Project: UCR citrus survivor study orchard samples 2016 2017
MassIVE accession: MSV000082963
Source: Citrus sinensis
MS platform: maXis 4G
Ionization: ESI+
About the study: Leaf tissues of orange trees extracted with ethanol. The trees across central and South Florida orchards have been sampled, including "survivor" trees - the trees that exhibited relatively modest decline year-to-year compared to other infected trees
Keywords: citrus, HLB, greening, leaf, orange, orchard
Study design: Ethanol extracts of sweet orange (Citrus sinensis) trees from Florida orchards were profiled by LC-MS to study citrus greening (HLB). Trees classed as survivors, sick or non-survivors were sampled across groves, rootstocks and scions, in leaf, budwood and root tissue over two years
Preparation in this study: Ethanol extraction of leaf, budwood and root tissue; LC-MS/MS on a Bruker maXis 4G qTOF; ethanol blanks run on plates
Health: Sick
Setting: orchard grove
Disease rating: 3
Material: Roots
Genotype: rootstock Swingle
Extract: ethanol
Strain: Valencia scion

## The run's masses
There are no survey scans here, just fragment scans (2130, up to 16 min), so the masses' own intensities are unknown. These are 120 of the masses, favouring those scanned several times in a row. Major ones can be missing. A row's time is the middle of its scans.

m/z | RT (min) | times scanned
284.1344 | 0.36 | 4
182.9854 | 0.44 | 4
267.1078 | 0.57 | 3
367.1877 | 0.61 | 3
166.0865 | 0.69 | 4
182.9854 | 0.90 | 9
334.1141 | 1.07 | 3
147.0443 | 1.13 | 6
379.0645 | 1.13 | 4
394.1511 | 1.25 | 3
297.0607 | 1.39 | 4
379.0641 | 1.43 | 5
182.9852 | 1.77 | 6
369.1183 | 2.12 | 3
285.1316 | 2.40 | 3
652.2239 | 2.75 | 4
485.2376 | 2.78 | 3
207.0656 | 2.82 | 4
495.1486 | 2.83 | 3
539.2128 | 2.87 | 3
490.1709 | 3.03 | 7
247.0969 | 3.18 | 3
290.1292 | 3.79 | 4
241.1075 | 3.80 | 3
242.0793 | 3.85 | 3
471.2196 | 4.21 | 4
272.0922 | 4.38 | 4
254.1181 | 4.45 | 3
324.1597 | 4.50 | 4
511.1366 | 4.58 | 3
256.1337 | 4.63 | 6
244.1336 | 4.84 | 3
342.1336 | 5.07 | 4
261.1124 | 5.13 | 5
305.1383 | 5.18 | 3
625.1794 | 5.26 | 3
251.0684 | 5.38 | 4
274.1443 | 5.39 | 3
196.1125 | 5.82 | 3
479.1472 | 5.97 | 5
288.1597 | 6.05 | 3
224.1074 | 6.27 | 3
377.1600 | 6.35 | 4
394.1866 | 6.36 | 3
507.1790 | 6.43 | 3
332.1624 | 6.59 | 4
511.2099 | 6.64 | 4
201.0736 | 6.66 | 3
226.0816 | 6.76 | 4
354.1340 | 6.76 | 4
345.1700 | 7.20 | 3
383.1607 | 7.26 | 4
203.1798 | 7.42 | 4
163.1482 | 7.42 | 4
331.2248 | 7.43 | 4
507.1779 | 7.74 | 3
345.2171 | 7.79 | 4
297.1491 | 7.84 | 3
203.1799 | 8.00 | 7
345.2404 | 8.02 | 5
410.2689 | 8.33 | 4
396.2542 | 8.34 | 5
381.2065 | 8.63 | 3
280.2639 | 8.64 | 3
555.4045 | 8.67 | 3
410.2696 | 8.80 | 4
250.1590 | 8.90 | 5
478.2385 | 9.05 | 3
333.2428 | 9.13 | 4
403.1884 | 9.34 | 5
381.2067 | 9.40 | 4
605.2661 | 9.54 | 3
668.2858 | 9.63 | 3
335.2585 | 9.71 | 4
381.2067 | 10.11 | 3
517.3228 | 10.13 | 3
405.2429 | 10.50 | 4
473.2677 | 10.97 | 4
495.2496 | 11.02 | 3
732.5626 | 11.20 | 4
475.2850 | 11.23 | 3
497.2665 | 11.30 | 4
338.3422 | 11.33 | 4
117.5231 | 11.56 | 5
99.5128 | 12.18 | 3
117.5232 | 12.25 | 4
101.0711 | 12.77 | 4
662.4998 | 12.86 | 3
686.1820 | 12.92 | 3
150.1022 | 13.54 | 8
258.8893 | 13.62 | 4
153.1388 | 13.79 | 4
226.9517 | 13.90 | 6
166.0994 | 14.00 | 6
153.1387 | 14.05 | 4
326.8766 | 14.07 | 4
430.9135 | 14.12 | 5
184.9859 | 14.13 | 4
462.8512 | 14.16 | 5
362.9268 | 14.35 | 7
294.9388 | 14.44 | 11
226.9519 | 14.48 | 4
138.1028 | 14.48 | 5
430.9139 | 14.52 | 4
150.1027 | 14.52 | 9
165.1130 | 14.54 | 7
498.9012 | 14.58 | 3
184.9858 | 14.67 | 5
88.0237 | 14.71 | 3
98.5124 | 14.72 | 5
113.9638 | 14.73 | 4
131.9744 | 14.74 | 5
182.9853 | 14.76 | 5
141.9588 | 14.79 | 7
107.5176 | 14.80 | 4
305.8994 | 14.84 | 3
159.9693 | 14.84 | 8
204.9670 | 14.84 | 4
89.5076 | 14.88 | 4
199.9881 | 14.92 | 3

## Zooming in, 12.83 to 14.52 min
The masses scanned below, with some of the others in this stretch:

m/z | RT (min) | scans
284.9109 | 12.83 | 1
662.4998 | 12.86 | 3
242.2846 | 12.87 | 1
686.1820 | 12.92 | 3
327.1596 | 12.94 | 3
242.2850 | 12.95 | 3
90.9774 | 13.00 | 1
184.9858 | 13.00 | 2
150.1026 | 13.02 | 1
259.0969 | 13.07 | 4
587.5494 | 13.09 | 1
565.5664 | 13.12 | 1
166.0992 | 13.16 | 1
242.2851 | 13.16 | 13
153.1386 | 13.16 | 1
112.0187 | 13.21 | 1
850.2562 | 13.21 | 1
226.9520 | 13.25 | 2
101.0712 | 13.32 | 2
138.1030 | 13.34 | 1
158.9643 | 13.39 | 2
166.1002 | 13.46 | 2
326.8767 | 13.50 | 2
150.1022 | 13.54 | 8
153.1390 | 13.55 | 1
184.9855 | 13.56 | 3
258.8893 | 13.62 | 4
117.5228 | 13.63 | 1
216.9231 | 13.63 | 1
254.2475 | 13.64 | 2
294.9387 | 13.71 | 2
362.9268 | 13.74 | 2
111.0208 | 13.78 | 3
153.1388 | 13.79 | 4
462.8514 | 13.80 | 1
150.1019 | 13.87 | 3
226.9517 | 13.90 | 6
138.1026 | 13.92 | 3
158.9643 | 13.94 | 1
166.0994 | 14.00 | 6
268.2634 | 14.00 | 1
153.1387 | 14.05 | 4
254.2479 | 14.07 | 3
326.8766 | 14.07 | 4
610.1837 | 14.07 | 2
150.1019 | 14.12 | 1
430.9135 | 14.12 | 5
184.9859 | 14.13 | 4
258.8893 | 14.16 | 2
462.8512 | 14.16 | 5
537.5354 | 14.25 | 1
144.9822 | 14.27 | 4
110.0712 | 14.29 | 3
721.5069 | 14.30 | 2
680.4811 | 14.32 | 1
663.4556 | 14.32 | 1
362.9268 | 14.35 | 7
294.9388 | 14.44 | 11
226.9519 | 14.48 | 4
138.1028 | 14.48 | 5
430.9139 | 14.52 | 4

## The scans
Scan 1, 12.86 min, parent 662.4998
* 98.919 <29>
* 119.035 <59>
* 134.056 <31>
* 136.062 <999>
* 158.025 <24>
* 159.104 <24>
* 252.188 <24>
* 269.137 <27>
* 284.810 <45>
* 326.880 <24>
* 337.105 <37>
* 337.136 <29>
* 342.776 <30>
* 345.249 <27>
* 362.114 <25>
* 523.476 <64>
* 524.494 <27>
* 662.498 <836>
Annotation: Best ion formula, uncertain: C40H64N5O3+. A better scan would help confirm this.
Possible structures for C40H63N5O3 [M+H]+ (probability):
  24% adenosylhopane, CC(CCC1OC(n2cnc3c(N)ncnc32)C(O)C1O)C1CCC2(C)C1CCC1(C)C2CCC2C3(C)CCCC(C)(C)C3CCC21C
  7% CC(CCC1OC(n2cnc3c(N)ncnc32)C(O)C1O)C1CC2CCC3(C)C(CCC4C5(C)CCCC(C)(C)C5CCC43C)C2(C)C1
  69% none of these

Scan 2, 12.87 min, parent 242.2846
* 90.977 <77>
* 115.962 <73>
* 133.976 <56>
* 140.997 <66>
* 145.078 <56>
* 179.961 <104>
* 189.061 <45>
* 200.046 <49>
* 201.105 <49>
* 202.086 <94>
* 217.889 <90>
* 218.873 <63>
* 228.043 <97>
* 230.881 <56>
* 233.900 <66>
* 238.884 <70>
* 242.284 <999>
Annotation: Best ion formula, uncertain: C16H36N+.

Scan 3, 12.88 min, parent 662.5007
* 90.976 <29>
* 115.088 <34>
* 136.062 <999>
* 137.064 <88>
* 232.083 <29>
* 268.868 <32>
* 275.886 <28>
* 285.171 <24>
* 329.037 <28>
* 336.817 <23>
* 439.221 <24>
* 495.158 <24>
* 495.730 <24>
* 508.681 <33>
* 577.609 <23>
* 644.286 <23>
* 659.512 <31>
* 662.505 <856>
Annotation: Best ion formula, uncertain: C40H64N5O3+. A better scan would help confirm this.
Possible structures for C40H63N5O3 [M+H]+ (probability):
  24% adenosylhopane, CC(CCC1OC(n2cnc3c(N)ncnc32)C(O)C1O)C1CCC2(C)C1CCC1(C)C2CCC2C3(C)CCCC(C)(C)C3CCC21C
  12% CC(CCC1OC(n2cnc3c(N)ncnc32)C(O)C1O)C1CC2CCC3(C)C(CCC4C5(C)CCCC(C)(C)C5CCC43C)C2(C)C1
  64% none of these

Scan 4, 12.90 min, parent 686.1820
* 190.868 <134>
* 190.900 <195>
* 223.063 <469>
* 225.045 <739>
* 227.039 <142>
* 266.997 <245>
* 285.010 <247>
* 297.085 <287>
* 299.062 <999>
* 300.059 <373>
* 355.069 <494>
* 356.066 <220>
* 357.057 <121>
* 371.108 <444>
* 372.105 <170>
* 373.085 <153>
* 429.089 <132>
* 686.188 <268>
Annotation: Reads as siloxane background ion.

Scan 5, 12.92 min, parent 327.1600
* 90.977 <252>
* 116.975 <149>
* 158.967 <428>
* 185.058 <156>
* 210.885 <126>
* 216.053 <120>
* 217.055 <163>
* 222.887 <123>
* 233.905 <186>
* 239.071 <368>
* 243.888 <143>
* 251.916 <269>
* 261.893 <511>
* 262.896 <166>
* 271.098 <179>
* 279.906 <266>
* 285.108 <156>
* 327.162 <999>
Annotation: Mass differences fit C4H8 to 271.098. Ion formula C20H23O4+; adduct and structure open. A better scan would help confirm this. Some main peaks are unassigned, so the spectrum may be mixed.

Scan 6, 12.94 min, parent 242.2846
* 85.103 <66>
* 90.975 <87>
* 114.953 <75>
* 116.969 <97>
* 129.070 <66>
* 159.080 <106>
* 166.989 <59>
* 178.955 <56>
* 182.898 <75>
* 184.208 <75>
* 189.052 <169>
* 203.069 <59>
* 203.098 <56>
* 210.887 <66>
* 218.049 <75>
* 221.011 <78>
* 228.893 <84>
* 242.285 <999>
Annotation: Best ion formula, uncertain: C16H36N+.

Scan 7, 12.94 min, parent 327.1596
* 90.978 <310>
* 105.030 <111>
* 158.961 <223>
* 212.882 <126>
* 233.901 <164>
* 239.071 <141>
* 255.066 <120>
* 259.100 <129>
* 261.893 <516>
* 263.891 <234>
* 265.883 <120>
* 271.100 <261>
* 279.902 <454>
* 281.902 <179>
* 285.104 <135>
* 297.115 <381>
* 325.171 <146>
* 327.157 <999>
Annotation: Fragments: 297.115 C18H17O4+, 255.066 C15H11O4+, 239.071 C15H11O3+. Best ion formula, uncertain: C20H23O4+. Some main peaks are unassigned, so the spectrum may be mixed.

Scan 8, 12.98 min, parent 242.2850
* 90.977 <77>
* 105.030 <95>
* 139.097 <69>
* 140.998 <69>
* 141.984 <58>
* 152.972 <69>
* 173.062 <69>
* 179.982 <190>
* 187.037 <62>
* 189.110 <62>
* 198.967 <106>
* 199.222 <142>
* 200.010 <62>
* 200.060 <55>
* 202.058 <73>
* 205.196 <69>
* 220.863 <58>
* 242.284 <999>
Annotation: Best ion formula, uncertain: C16H36N+. A better scan would help confirm this.

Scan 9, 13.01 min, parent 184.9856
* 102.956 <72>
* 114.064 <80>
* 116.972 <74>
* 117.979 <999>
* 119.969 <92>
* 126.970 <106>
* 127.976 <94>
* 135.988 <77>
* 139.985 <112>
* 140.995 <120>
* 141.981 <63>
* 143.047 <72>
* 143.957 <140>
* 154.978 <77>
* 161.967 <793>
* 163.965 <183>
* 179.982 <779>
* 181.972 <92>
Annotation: Reads as inorganic or metal-containing ion.

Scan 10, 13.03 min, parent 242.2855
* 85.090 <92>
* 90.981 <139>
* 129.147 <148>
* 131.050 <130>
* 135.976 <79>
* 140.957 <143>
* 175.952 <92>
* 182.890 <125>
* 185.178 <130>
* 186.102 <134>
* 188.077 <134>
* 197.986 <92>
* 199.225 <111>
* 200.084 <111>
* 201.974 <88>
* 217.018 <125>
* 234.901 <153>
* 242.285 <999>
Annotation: Best ion formula, uncertain: C16H36N+. A better scan would help confirm this. Some main peaks are unassigned, so the spectrum may be mixed.

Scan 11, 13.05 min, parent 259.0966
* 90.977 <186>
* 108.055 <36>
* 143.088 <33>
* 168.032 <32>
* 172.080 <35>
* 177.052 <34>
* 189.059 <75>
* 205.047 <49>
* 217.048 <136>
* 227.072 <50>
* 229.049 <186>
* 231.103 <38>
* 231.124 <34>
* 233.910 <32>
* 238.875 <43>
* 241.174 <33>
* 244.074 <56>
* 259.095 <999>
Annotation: Mass differences fit CO to 231.103, CH4O to 227.072. Ion formula C15H15O4+; adduct and structure open.

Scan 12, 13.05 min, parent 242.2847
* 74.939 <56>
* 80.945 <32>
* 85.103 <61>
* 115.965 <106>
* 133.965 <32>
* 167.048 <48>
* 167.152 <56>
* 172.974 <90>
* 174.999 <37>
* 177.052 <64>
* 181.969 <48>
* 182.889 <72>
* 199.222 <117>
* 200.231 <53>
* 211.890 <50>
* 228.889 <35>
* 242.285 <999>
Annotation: Best ion formula, uncertain: C16H36N+.

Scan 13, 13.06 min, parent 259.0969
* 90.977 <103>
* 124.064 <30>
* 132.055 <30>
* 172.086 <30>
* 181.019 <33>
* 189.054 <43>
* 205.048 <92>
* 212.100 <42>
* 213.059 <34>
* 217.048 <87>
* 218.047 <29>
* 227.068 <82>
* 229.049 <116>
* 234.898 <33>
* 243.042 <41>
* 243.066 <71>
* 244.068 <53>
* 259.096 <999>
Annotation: Assigned ions: 243.066 C14H11O4+, 229.049 C13H9O4+, 205.048 C11H9O4+. Ion formula C15H15O4+; adduct and structure open.

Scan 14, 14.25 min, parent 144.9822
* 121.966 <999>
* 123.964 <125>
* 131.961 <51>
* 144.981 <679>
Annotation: Reads as inorganic or metal-containing ion.

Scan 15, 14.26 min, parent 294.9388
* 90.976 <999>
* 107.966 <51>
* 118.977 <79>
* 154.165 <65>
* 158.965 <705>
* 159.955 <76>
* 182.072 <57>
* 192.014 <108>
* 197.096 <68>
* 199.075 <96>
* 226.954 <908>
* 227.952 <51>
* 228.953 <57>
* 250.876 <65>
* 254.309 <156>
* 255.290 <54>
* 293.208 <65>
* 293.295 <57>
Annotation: Reads as salt cluster ion.

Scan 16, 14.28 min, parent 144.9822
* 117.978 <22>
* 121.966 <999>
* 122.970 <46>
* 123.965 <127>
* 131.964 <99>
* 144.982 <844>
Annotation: Reads as inorganic or metal-containing ion.

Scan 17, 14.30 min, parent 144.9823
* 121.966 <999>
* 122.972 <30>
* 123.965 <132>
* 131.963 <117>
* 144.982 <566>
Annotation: Reads as inorganic or metal-containing ion.

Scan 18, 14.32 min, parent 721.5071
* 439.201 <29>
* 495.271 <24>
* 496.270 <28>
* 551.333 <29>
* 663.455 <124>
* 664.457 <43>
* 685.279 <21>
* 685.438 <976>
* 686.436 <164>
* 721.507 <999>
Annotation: Best ion formula, uncertain: C44H70N2O4P+. This ion alone may not settle the call. Some main peaks are unassigned, so the spectrum may be mixed.

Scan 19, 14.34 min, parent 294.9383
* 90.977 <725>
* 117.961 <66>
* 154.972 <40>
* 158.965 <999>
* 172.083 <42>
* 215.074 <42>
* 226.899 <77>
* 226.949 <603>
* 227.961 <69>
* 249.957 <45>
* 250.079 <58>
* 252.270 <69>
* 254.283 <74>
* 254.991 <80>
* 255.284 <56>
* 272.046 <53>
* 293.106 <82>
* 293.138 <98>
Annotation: Reads as salt cluster ion.

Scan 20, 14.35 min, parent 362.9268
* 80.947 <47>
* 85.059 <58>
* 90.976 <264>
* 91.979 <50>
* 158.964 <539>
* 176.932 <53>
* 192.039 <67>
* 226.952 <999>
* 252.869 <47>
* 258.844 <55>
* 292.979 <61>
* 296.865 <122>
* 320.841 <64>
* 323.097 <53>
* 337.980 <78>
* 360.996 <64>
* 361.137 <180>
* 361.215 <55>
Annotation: Reads as salt cluster ion.

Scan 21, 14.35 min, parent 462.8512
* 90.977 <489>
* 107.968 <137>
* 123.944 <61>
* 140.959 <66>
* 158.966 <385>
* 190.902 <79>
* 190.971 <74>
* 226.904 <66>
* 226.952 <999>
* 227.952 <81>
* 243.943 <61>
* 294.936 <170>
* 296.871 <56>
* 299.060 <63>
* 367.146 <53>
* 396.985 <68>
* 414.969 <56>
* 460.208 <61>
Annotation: Reads as inorganic or metal-containing ion.

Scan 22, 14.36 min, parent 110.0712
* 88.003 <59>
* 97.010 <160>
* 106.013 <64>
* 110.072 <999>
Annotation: Likely formula C5H7N3 ([M+H]+, ion C5H8N3+).

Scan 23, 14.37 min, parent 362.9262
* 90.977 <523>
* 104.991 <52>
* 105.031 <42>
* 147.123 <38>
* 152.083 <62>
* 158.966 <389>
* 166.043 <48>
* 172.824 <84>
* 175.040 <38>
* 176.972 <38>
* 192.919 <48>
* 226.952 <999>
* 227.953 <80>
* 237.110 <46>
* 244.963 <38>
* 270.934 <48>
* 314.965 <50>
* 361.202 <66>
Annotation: Reads as salt cluster ion.

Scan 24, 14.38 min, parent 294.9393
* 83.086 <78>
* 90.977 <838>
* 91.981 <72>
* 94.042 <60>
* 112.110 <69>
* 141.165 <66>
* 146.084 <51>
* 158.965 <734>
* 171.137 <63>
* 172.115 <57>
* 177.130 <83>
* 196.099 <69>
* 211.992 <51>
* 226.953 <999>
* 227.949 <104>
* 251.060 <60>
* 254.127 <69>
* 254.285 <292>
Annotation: Reads as salt cluster ion.

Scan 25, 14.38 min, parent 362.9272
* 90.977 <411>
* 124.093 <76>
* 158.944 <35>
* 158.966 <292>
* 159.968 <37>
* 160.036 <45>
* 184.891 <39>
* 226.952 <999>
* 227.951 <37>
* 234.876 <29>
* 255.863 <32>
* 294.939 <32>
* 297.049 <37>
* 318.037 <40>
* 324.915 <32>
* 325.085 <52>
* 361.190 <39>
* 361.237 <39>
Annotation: Reads as salt cluster ion.

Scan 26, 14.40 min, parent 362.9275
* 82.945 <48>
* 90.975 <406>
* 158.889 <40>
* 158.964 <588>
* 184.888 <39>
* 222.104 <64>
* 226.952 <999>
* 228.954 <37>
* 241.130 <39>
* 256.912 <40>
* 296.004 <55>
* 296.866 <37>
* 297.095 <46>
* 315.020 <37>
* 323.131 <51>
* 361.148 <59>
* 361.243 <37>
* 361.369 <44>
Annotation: Reads as salt cluster ion. A better scan would help confirm this.

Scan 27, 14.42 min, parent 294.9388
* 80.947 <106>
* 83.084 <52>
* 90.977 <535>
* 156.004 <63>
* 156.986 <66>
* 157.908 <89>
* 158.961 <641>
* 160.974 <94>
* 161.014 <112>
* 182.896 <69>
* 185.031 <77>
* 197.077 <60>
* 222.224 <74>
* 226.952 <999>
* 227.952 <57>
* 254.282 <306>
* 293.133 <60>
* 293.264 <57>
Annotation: Reads as salt cluster ion.

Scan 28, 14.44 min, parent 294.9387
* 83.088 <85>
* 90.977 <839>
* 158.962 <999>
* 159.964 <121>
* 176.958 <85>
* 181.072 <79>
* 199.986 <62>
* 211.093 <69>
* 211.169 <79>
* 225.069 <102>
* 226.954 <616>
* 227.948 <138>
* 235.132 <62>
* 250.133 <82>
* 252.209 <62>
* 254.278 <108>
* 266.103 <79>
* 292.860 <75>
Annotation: Reads as salt cluster ion.

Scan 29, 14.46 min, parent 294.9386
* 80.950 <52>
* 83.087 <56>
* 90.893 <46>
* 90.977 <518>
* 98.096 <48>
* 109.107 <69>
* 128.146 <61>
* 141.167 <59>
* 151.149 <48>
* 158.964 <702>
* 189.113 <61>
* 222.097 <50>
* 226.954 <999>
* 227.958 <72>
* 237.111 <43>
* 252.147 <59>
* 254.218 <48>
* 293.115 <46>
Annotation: Reads as salt cluster ion.

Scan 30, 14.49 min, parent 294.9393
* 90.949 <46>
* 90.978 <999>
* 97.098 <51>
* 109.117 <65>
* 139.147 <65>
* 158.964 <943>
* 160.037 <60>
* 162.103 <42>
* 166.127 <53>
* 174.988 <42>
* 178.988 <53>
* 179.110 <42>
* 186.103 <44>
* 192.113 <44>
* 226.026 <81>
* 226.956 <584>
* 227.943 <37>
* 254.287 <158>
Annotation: Reads as salt cluster ion.

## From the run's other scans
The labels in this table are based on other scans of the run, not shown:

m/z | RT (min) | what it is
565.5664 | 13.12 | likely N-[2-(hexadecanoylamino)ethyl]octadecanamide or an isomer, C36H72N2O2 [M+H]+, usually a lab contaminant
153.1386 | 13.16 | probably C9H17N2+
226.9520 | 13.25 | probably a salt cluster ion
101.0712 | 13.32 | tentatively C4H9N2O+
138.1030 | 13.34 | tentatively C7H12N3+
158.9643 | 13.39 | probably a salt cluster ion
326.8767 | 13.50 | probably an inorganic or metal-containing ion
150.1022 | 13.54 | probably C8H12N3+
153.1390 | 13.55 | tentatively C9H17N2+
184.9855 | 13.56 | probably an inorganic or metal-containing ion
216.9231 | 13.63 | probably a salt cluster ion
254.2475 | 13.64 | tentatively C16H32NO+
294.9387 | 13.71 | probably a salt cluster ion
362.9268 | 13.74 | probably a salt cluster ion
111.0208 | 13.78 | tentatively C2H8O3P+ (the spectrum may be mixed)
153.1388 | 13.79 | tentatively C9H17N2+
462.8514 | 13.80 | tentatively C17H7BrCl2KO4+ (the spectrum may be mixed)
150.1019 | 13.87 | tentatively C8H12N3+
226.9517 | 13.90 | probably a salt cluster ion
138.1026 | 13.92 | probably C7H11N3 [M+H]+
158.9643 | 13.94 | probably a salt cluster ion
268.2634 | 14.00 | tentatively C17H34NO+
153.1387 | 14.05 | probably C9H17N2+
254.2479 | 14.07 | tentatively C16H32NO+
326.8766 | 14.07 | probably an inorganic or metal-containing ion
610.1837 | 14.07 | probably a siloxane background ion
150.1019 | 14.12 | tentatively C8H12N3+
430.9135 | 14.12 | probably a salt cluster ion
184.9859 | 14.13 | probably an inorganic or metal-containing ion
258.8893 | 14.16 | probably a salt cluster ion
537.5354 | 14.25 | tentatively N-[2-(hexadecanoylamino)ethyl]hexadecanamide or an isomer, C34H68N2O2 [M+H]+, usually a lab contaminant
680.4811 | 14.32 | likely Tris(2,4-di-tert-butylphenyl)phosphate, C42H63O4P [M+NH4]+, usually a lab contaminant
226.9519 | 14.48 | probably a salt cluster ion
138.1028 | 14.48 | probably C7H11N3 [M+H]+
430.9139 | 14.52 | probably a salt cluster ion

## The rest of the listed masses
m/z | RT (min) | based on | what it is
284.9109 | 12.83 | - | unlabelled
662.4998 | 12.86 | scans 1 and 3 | tentatively C40H64N5O3+
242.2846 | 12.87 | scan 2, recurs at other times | tentatively C16H36N+ (perhaps background, or a peak's tail)
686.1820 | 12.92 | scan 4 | probably a siloxane background ion
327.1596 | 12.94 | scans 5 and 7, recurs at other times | probably C20H23O4+ (the spectrum may be mixed) (perhaps background, or a peak's tail)
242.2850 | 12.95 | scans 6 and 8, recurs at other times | tentatively C16H36N+ (perhaps background, or a peak's tail)
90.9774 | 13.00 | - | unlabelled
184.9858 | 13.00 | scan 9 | probably an inorganic or metal-containing ion
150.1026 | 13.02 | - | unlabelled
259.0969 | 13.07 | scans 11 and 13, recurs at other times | probably C15H15O4+ (perhaps background, or a peak's tail)
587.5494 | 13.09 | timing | probably [M+Na]+ of the molecule that gives 565.5664 (likely N-[2-(hexadecanoylamino)ethyl]octadecanamide or an isomer), usually a lab contaminant
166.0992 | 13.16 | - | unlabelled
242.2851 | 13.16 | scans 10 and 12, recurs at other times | tentatively C16H36N+ (the spectrum may be mixed) (perhaps background, or a peak's tail)
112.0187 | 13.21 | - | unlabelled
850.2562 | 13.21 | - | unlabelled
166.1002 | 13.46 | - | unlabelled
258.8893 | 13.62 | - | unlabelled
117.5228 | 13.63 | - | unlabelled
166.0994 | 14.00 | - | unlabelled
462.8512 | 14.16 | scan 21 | probably an inorganic or metal-containing ion
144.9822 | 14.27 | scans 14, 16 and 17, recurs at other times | probably an inorganic or metal-containing ion (perhaps background, or a peak's tail)
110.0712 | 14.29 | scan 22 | probably C5H7N3 [M+H]+
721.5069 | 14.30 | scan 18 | tentatively C44H70N2O4P+ (the spectrum may be mixed)
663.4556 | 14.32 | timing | probably [M+H]+ of the molecule that gives 680.4811 (likely Tris(2,4-di-tert-butylphenyl)phosphate), usually a lab contaminant
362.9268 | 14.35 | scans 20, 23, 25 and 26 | probably a salt cluster ion
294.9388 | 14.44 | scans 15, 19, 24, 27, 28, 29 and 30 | probably a salt cluster ion

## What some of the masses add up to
- At 13.12 min, 2 masses probably come from one molecule, likely N-[2-(hexadecanoylamino)ethyl]octadecanamide or an isomer (C36H72N2O2), usually a lab contaminant: 565.5664 [M+H]+ and 587.5494 [M+Na]+.
- At 14.32 min, 2 masses probably come from one molecule, likely Tris(2,4-di-tert-butylphenyl)phosphate (C42H63O4P), usually a lab contaminant: 680.4811 [M+NH4]+ and 663.4556 [M+H]+.